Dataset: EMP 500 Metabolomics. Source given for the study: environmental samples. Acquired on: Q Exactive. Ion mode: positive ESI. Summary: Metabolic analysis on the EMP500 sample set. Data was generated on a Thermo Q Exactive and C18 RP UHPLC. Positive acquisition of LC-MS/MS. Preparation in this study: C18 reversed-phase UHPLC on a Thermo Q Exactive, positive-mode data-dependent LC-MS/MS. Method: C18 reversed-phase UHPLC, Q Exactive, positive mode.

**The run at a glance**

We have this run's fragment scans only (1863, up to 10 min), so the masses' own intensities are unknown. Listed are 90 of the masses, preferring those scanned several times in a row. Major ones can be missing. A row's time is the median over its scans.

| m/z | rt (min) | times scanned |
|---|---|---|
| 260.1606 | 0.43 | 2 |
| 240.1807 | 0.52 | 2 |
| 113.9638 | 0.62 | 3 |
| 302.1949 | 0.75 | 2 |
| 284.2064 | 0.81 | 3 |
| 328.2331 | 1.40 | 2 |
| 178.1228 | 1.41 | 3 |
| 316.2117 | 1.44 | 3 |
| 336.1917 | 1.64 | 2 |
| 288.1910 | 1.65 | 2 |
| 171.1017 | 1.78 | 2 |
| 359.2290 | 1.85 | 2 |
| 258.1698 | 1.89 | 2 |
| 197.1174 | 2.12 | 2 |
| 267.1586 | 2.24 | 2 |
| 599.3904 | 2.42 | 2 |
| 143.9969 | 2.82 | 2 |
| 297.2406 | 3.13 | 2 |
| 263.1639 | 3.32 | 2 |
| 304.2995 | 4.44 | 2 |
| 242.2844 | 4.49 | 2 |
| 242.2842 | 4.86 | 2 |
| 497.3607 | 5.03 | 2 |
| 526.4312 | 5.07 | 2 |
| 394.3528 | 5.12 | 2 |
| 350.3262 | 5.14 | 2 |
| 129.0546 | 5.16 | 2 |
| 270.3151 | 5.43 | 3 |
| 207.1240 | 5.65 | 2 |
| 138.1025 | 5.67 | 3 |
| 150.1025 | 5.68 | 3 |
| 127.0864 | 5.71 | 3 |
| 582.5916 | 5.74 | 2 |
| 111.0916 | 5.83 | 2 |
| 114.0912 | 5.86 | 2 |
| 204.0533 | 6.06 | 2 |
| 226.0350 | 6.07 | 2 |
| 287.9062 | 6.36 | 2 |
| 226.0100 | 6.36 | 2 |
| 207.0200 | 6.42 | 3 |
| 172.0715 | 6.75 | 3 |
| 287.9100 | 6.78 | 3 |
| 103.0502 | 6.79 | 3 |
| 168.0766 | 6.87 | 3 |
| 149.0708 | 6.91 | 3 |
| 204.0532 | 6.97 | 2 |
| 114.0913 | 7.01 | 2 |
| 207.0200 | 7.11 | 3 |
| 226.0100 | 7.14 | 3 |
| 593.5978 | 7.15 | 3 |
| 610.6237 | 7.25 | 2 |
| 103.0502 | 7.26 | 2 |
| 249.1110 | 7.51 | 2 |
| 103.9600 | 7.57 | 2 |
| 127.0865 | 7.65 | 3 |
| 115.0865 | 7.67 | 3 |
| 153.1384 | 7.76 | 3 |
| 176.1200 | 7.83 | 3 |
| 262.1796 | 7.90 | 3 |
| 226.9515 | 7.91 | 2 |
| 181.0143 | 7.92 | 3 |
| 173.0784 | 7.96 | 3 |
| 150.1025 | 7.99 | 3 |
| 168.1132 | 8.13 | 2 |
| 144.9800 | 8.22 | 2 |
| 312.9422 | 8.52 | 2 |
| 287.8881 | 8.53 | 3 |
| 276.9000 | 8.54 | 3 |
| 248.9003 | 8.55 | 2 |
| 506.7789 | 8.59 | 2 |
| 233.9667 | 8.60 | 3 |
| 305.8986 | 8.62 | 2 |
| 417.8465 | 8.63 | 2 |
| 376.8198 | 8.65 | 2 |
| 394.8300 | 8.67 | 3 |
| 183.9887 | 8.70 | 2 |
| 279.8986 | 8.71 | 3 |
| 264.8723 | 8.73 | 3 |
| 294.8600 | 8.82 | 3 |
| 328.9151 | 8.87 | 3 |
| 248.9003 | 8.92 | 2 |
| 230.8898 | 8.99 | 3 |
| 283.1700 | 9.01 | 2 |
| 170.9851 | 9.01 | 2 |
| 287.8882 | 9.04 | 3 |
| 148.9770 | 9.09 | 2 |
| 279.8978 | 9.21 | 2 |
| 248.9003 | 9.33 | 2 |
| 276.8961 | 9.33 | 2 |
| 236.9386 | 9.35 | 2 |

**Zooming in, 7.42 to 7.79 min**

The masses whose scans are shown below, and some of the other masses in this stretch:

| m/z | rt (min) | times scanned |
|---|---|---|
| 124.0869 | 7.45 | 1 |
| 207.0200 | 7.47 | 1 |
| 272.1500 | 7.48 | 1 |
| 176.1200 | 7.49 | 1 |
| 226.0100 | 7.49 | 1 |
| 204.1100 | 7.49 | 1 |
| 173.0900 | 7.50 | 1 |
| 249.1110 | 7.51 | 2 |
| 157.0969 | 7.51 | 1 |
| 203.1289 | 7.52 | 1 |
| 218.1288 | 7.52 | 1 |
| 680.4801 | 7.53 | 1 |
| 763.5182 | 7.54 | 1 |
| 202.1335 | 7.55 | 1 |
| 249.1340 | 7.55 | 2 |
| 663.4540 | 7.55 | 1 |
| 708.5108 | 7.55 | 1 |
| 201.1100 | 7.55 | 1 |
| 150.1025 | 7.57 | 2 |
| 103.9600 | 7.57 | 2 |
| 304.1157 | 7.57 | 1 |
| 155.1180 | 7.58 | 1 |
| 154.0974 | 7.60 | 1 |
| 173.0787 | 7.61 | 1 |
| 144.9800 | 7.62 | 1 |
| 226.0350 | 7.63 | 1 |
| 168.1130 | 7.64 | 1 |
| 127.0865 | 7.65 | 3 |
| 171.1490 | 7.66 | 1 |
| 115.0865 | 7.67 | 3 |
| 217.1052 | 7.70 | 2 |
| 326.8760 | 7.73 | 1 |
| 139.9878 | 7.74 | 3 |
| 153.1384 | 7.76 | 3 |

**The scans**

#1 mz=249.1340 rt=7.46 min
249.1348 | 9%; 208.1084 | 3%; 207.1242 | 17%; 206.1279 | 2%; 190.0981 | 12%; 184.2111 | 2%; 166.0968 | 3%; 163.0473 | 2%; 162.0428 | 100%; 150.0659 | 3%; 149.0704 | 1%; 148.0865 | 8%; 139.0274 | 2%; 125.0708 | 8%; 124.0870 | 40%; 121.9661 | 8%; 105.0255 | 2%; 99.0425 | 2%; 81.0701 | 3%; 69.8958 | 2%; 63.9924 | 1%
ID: Tentative composition C12H17N4O2+. Another ion of the same compound would help confirm this.
Peak assignments: 124.0870 C6H10N3+ (C6H7NO2 lost) | 125.0708 C6H9N2O+ (C6H8N2O lost) | 148.0865 C8H10N3+ (C4H7NO2 lost) | 162.0428 C8H6N2O2+• | 190.0981 C10H12N3O+ (C2H5NO lost) | 207.1242 C10H15N4O+ (C2H2O lost) | 249.1348 precursor

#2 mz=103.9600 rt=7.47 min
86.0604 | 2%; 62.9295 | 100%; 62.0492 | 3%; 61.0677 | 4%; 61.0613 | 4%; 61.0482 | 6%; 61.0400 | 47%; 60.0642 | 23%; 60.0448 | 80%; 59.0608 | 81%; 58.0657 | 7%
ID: No formula scored well. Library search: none.

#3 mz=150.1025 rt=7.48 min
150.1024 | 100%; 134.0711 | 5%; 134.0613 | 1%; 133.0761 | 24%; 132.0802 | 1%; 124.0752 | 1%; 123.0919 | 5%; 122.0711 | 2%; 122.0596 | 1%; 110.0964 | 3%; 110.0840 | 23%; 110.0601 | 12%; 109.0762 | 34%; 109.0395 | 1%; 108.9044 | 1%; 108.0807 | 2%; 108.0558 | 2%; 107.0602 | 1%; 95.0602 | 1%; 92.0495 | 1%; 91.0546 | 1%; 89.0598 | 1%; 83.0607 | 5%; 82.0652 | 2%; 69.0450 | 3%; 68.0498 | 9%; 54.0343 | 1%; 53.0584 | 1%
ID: Ion formula C8H12N3+; adduct and structure open.
Peak assignments: 68.0498 C4H6N+ (C4H6N2 lost) | 69.0450 C3H5N2+ (C5H7N lost) | 82.0652 C5H8N+ (C3H4N2 lost) | 83.0607 C4H7N2+ (C4H5N lost) | 107.0602 C6H7N2+ (C2H5N lost) | 108.0558 C5H6N3+ (C3H6 lost) | 108.0807 C7H10N+ (CH2N2 lost) | 109.0762 C6H9N2+ (C2H3N lost) | 110.0964 C7H12N+ (CN2 lost) | 122.0711 C6H8N3+ (C2H4 lost) | 123.0919 C7H11N2+ (HCN lost) | 133.0761 C8H9N2+ (NH3 lost) | 134.0711 C7H8N3+ (CH4 lost) | 150.1024 precursor

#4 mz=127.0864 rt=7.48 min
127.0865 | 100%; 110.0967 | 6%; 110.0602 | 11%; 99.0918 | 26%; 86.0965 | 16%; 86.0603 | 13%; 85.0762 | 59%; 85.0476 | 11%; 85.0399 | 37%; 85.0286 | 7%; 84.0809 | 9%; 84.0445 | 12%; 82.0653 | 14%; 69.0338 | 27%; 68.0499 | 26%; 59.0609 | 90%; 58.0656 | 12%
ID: Ion formula C6H11N2O+; adduct and structure open.
Peak assignments: 58.0656 C3H8N+ (C3H3NO lost) | 59.0609 C2H7N2+ (C4H4O lost) | 68.0499 C4H6N+ (C2H5NO lost) | 69.0338 C4H5O+ (C2H6N2 lost) | 82.0653 C5H8N+ (CH3NO lost) | 84.0445 C4H6NO+ (C2H5N lost) | 84.0809 C5H10N+ (HNCO lost) | 85.0399 C3H5N2O+ (C3H6 lost) | 85.0762 C4H9N2+ (C2H2O lost) | 86.0603 C4H8NO+ (C2H3N lost) | 99.0918 C5H11N2+ (CO lost) | 110.0602 C6H8NO+ (NH3 lost) | 127.0865 precursor

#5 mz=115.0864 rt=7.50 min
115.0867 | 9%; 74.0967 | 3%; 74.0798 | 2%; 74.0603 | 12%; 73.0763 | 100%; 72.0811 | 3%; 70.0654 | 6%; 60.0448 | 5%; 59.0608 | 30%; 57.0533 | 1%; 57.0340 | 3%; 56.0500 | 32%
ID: Likely formula C5H10N2O ([M+H]+, ion C5H11N2O+).
Chance of each structure for C5H10N2O [M+H]+: N-(1-aminopropylidene)acetamide, CCC(N)=NC(C)=O: 0.05 | N-ethanimidoyl-N-methylacetamide, CC(=N)N(C)C(C)=O: 0.05 | something else: 0.90
Peak assignments: 56.0500 C3H6N+ (C2H5NO lost) | 59.0608 C2H7N2+ (C3H4O lost) | 60.0448 C2H6NO+ (C3H5N lost) | 70.0654 C4H8N+ (CH3NO lost) | 73.0763 C3H9N2+ (C2H2O lost) | 74.0603 C3H8NO+ (C2H3N lost) | 115.0867 precursor

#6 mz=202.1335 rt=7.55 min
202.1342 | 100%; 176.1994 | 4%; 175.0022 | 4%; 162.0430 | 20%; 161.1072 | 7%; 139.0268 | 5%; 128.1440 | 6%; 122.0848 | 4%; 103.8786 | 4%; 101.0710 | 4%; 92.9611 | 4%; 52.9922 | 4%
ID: Tentative composition C12H16N3+. This scan alone may not settle the call.

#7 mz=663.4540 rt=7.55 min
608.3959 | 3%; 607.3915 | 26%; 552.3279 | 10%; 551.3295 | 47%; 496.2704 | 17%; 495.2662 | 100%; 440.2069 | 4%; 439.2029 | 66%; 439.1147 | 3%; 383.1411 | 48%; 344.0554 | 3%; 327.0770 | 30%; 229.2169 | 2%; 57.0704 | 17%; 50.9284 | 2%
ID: Neutral formula C42H63O4P ([M+H]+); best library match Tris(2,4-di-tert-butylphenyl)phosphate, SMILES CC(C)(C)c1ccc(OP(=O)(Oc2ccc(C(C)(C)C)cc2C(C)(C)C)Oc2ccc(C(C)(C)C)cc2C(C)(C)C)c(C(C)(C)C)c1. (Organic acids and derivatives / Organic phosphoric acids and derivatives).
Peak assignments: 327.0770 C18H16O4P+ | 383.1411 C22H24O4P+ | 439.2029 C26H32O4P+ | 495.2662 C30H40O4P+ (C12H24 lost) | 551.3295 C34H48O4P+ (C8H16 lost) | 607.3915 C38H56O4P+ (C4H8 lost)

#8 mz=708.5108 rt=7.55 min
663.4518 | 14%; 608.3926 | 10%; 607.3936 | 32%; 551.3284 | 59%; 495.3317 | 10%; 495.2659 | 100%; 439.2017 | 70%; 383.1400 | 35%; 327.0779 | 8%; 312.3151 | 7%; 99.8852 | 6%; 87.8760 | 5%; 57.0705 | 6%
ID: Precursor loses C2H7N to 663.4518. Fragments with one fitting formula: 57.0705 C4H9+. No formula scored well. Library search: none.

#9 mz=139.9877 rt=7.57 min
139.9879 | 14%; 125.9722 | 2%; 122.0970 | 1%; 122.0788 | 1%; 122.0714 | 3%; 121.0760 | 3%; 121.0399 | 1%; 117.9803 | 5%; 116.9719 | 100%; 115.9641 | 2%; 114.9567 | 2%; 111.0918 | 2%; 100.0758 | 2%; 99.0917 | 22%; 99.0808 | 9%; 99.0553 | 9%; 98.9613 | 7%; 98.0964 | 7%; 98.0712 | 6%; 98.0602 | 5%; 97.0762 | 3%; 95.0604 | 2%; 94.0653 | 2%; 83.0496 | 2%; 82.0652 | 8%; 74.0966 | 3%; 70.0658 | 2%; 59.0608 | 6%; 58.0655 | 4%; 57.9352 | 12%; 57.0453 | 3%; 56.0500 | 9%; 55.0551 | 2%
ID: Likely nickel adduct ion: NiC4H6N2+.

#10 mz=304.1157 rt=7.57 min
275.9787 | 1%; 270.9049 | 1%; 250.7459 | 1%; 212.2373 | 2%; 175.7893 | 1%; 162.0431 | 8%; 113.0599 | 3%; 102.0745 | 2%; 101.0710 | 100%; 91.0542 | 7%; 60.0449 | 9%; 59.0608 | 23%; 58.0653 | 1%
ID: Tentative composition C14H19NNaO5+. The call may need more than this one scan. Some main peaks are unassigned, so the spectrum may be mixed.

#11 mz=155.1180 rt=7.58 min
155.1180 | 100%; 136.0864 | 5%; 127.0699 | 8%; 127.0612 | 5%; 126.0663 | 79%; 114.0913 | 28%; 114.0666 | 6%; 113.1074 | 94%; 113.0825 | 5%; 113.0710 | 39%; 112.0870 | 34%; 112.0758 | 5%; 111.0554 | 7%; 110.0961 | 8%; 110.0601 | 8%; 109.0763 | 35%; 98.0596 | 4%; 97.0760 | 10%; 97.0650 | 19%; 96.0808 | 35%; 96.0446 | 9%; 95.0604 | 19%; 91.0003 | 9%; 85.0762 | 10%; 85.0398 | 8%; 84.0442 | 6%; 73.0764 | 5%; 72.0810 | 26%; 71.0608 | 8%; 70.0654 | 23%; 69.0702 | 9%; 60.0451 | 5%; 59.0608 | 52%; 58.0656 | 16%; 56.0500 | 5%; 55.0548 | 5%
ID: Likely formula C8H14N2O ([M+H]+, ion C8H15N2O+).
Peak assignments: 55.0548 C4H7+ (C4H8N2O lost) | 56.0500 C3H6N+ (C5H9NO lost) | 58.0656 C3H8N+ (C5H7NO lost) | 59.0608 C2H7N2+ (C6H8O lost) | 60.0451 C2H6NO+ (C6H9N lost) | 69.0702 C5H9+ (C3H6N2O lost) | 70.0654 C4H8N+ (C4H7NO lost) | 71.0608 C3H7N2+ (C5H8O lost) | 72.0810 C4H10N+ (C4H5NO lost) | 73.0764 C3H9N2+ (C5H6O lost) | 84.0442 C4H6NO+ (C4H9N lost) | 85.0398 C3H5N2O+ (C5H10 lost) | 85.0762 C4H9N2+ (C4H6O lost) | 95.0604 C5H7N2+ (C3H8O lost) | 96.0446 C5H6NO+ (C3H9N lost) | 96.0808 C6H10N+ (C2H5NO lost) | 97.0650 C6H9O+ (C2H6N2 lost) | 97.0760 C5H9N2+ (C3H6O lost) | 98.0596 C5H8NO+ (C3H7N lost) | 109.0763 C6H9N2+ (C2H6O lost) | 110.0601 C6H8NO+ (C2H7N lost) | 110.0961 C7H12N+ (CH3NO lost) | 111.0554 C5H7N2O+ (C3H8 lost) | 112.0758 C6H10NO+ (C2H5N lost) | 113.0710 C5H9N2O+ (C3H6 lost) | 113.1074 C6H13N2+ (C2H2O lost) | 114.0913 C6H12NO+ (C2H3N lost) | 155.1180 precursor

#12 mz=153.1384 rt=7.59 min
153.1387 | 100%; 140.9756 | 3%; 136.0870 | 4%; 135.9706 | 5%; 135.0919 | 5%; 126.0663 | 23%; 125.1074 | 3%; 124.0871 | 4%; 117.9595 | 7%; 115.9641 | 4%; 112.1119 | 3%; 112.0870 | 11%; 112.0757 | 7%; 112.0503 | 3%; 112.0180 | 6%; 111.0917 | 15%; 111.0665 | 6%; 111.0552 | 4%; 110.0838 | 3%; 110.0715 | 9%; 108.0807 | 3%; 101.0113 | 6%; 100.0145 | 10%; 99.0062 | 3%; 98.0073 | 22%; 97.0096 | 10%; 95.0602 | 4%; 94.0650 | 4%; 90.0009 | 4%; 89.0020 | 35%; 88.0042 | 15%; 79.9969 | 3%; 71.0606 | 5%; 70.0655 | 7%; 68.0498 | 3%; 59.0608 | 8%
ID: Tentative composition C9H17N2+. This scan alone may not settle the call.

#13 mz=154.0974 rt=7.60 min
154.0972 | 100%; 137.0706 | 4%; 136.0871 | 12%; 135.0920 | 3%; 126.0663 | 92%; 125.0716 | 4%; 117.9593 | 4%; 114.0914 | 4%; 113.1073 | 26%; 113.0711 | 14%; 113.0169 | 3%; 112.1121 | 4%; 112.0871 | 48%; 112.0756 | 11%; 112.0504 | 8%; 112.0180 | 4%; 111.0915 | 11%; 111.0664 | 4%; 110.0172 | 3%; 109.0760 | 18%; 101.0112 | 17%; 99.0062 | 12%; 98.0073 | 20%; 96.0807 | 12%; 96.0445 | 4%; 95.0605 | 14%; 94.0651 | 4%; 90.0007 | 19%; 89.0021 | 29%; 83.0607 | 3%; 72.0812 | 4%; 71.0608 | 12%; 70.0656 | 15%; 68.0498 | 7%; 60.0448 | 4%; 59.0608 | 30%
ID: Likely formula C7H11N3O ([M+H]+, ion C7H12N3O+).
Chance of each structure for C7H11N3O [M+H]+: N-Acetylhistamine, CC(=O)NCCc1c[nH]cn1: 0.34 | something else: 0.66
Peak assignments: 59.0608 C2H7N2+ (C5H5NO lost) | 60.0448 C2H6NO+ (C5H6N2 lost) | 68.0498 C4H6N+ (C3H6N2O lost) | 70.0656 C4H8N+ (C3H4N2O lost) | 71.0608 C3H7N2+ (C4H5NO lost) | 72.0812 C4H10N+ (C3H2N2O lost) | 94.0651 C6H8N+ (CH4N2O lost) | 95.0605 C5H7N2+ (C2H5NO lost) | 96.0445 C5H6NO+ (C2H6N2 lost) | 96.0807 C6H10N+ (CH2N2O lost) | 109.0760 C6H9N2+ (CH3NO lost) | 111.0915 C6H11N2+ (HNCO lost) | 112.0504 C4H6N3O+ (C3H6 lost) | 112.0756 C6H10NO+ (CH2N2 lost) | 112.0871 C5H10N3+ (C2H2O lost) | 113.0711 C5H9N2O+ (C2H3N lost) | 114.0914 C6H12NO+ (CN2 lost) | 126.0663 C5H8N3O+ (C2H4 lost) | 136.0871 C7H10N3+ (H2O lost) | 154.0972 precursor

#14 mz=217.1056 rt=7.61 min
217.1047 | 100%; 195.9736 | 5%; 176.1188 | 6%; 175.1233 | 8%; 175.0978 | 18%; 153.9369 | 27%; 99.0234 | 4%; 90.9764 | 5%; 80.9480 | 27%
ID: Reads as inorganic or metal-containing ion. This scan alone may not settle the call.

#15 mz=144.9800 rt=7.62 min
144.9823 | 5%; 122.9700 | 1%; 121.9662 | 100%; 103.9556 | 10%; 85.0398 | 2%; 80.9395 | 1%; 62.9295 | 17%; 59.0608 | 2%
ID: Reads as inorganic or metal-containing ion. This scan alone may not settle the call.

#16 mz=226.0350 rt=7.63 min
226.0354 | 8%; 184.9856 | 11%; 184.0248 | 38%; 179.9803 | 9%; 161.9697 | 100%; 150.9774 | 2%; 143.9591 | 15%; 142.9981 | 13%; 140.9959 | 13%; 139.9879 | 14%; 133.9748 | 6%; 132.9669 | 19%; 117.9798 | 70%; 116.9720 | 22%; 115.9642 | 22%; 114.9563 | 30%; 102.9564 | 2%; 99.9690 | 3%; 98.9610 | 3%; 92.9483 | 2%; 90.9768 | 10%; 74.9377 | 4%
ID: Reads as inorganic or metal-containing ion.

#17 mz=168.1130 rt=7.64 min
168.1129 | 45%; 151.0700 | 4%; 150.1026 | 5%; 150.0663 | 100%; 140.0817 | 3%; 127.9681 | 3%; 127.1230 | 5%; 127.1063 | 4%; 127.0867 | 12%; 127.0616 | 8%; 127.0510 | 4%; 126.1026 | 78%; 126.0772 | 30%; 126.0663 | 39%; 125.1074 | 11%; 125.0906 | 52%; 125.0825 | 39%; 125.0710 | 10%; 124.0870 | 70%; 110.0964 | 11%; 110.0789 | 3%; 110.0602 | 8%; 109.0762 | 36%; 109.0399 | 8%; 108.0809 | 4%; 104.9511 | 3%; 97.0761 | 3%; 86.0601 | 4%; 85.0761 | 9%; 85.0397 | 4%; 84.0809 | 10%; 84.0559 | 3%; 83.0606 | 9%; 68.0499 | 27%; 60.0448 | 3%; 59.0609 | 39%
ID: Tentative composition C8H14N3O+.
Peak assignments: 59.0609 C2H7N2+ (C6H7NO lost) | 68.0499 C4H6N+ (C4H8N2O lost) | 83.0606 C4H7N2+ (C4H7NO lost) | 84.0809 C5H10N+ (C3H4N2O lost) | 85.0397 C3H5N2O+ (C5H9N lost) | 85.0761 C4H9N2+ (C4H5NO lost) | 86.0601 C4H8NO+ (C4H6N2 lost) | 109.0399 C5H5N2O+ (C3H9N lost) | 109.0762 C6H9N2+ (C2H5NO lost) | 110.0602 C6H8NO+ (C2H6N2 lost) | 110.0964 C7H12N+ (CH2N2O lost) | 124.0870 C6H10N3+ (C2H4O lost) | 125.0710 C6H9N2O+ (C2H5N lost) | 125.1074 C7H13N2+ (HNCO lost) | 126.0663 C5H8N3O+ (C3H6 lost) | 126.1026 C6H12N3+ (C2H2O lost) | 127.0867 C6H11N2O+ (C2H3N lost) | 150.1026 C8H12N3+ (H2O lost) | 168.1129 precursor

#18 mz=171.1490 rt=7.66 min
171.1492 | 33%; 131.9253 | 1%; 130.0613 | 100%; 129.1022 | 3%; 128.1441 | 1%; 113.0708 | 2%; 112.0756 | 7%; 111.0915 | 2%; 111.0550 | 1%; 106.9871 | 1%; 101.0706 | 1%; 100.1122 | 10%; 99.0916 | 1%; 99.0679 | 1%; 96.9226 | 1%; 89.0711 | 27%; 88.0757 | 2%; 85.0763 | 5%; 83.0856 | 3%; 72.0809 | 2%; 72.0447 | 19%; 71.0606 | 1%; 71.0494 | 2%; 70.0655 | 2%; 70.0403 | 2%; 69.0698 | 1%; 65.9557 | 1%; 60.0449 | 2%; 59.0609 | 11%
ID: Likely formula C9H18N2O ([M+H]+, ion C9H19N2O+). Some main peaks are unassigned, so the spectrum may be mixed.

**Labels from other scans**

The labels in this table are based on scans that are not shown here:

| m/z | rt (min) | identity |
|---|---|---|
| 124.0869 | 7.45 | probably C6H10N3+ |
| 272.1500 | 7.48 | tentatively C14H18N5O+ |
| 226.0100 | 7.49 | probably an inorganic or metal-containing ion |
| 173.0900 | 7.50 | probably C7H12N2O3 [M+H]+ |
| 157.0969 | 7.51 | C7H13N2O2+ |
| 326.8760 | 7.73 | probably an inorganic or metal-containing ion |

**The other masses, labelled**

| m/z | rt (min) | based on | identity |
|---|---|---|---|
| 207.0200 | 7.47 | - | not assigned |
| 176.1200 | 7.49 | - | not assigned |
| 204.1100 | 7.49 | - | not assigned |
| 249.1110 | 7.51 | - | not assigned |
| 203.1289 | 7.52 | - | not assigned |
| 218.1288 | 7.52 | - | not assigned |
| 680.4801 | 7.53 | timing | probably [M+NH4]+ of the molecule that gives 663.4540 (putatively Tris(2,4-di-tert-butylphenyl)phosphate), usually a lab contaminant |
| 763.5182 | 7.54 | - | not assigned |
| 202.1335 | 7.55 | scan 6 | tentatively C12H16N3+ |
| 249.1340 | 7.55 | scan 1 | tentatively C12H17N4O2+ |
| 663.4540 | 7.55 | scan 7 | putatively Tris(2,4-di-tert-butylphenyl)phosphate, C42H63O4P [M+H]+, usually a lab contaminant |
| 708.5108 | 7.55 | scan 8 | not assigned |
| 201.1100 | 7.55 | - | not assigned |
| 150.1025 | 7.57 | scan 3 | C8H12N3+ |
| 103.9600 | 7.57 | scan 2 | not assigned |
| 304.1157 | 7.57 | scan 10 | tentatively C14H19NNaO5+ (the spectrum may be mixed) |
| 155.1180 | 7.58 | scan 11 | probably C8H14N2O [M+H]+ |
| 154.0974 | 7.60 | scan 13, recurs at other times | probably C7H11N3O [M+H]+ (perhaps background, or a peak's tail) |
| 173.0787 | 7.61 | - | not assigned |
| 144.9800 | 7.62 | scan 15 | probably an inorganic or metal-containing ion |
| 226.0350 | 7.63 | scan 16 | probably an inorganic or metal-containing ion |
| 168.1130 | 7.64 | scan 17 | tentatively C8H14N3O+ |
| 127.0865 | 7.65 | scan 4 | C6H11N2O+ |
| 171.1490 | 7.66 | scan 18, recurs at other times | probably C9H18N2O [M+H]+ (the spectrum may be mixed) (perhaps background, or a peak's tail) |
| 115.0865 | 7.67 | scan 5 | probably C5H10N2O [M+H]+ |
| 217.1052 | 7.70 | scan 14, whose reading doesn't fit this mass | not assigned |
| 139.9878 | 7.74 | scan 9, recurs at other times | probably a nickel adduct ion (perhaps background, or a peak's tail) |
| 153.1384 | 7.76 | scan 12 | tentatively C9H17N2+ |

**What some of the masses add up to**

- At 7.55 min, 2 masses probably come from one molecule, putatively Tris(2,4-di-tert-butylphenyl)phosphate (C42H63O4P), usually a lab contaminant: 663.4540 [M+H]+ and 680.4801 [M+NH4]+.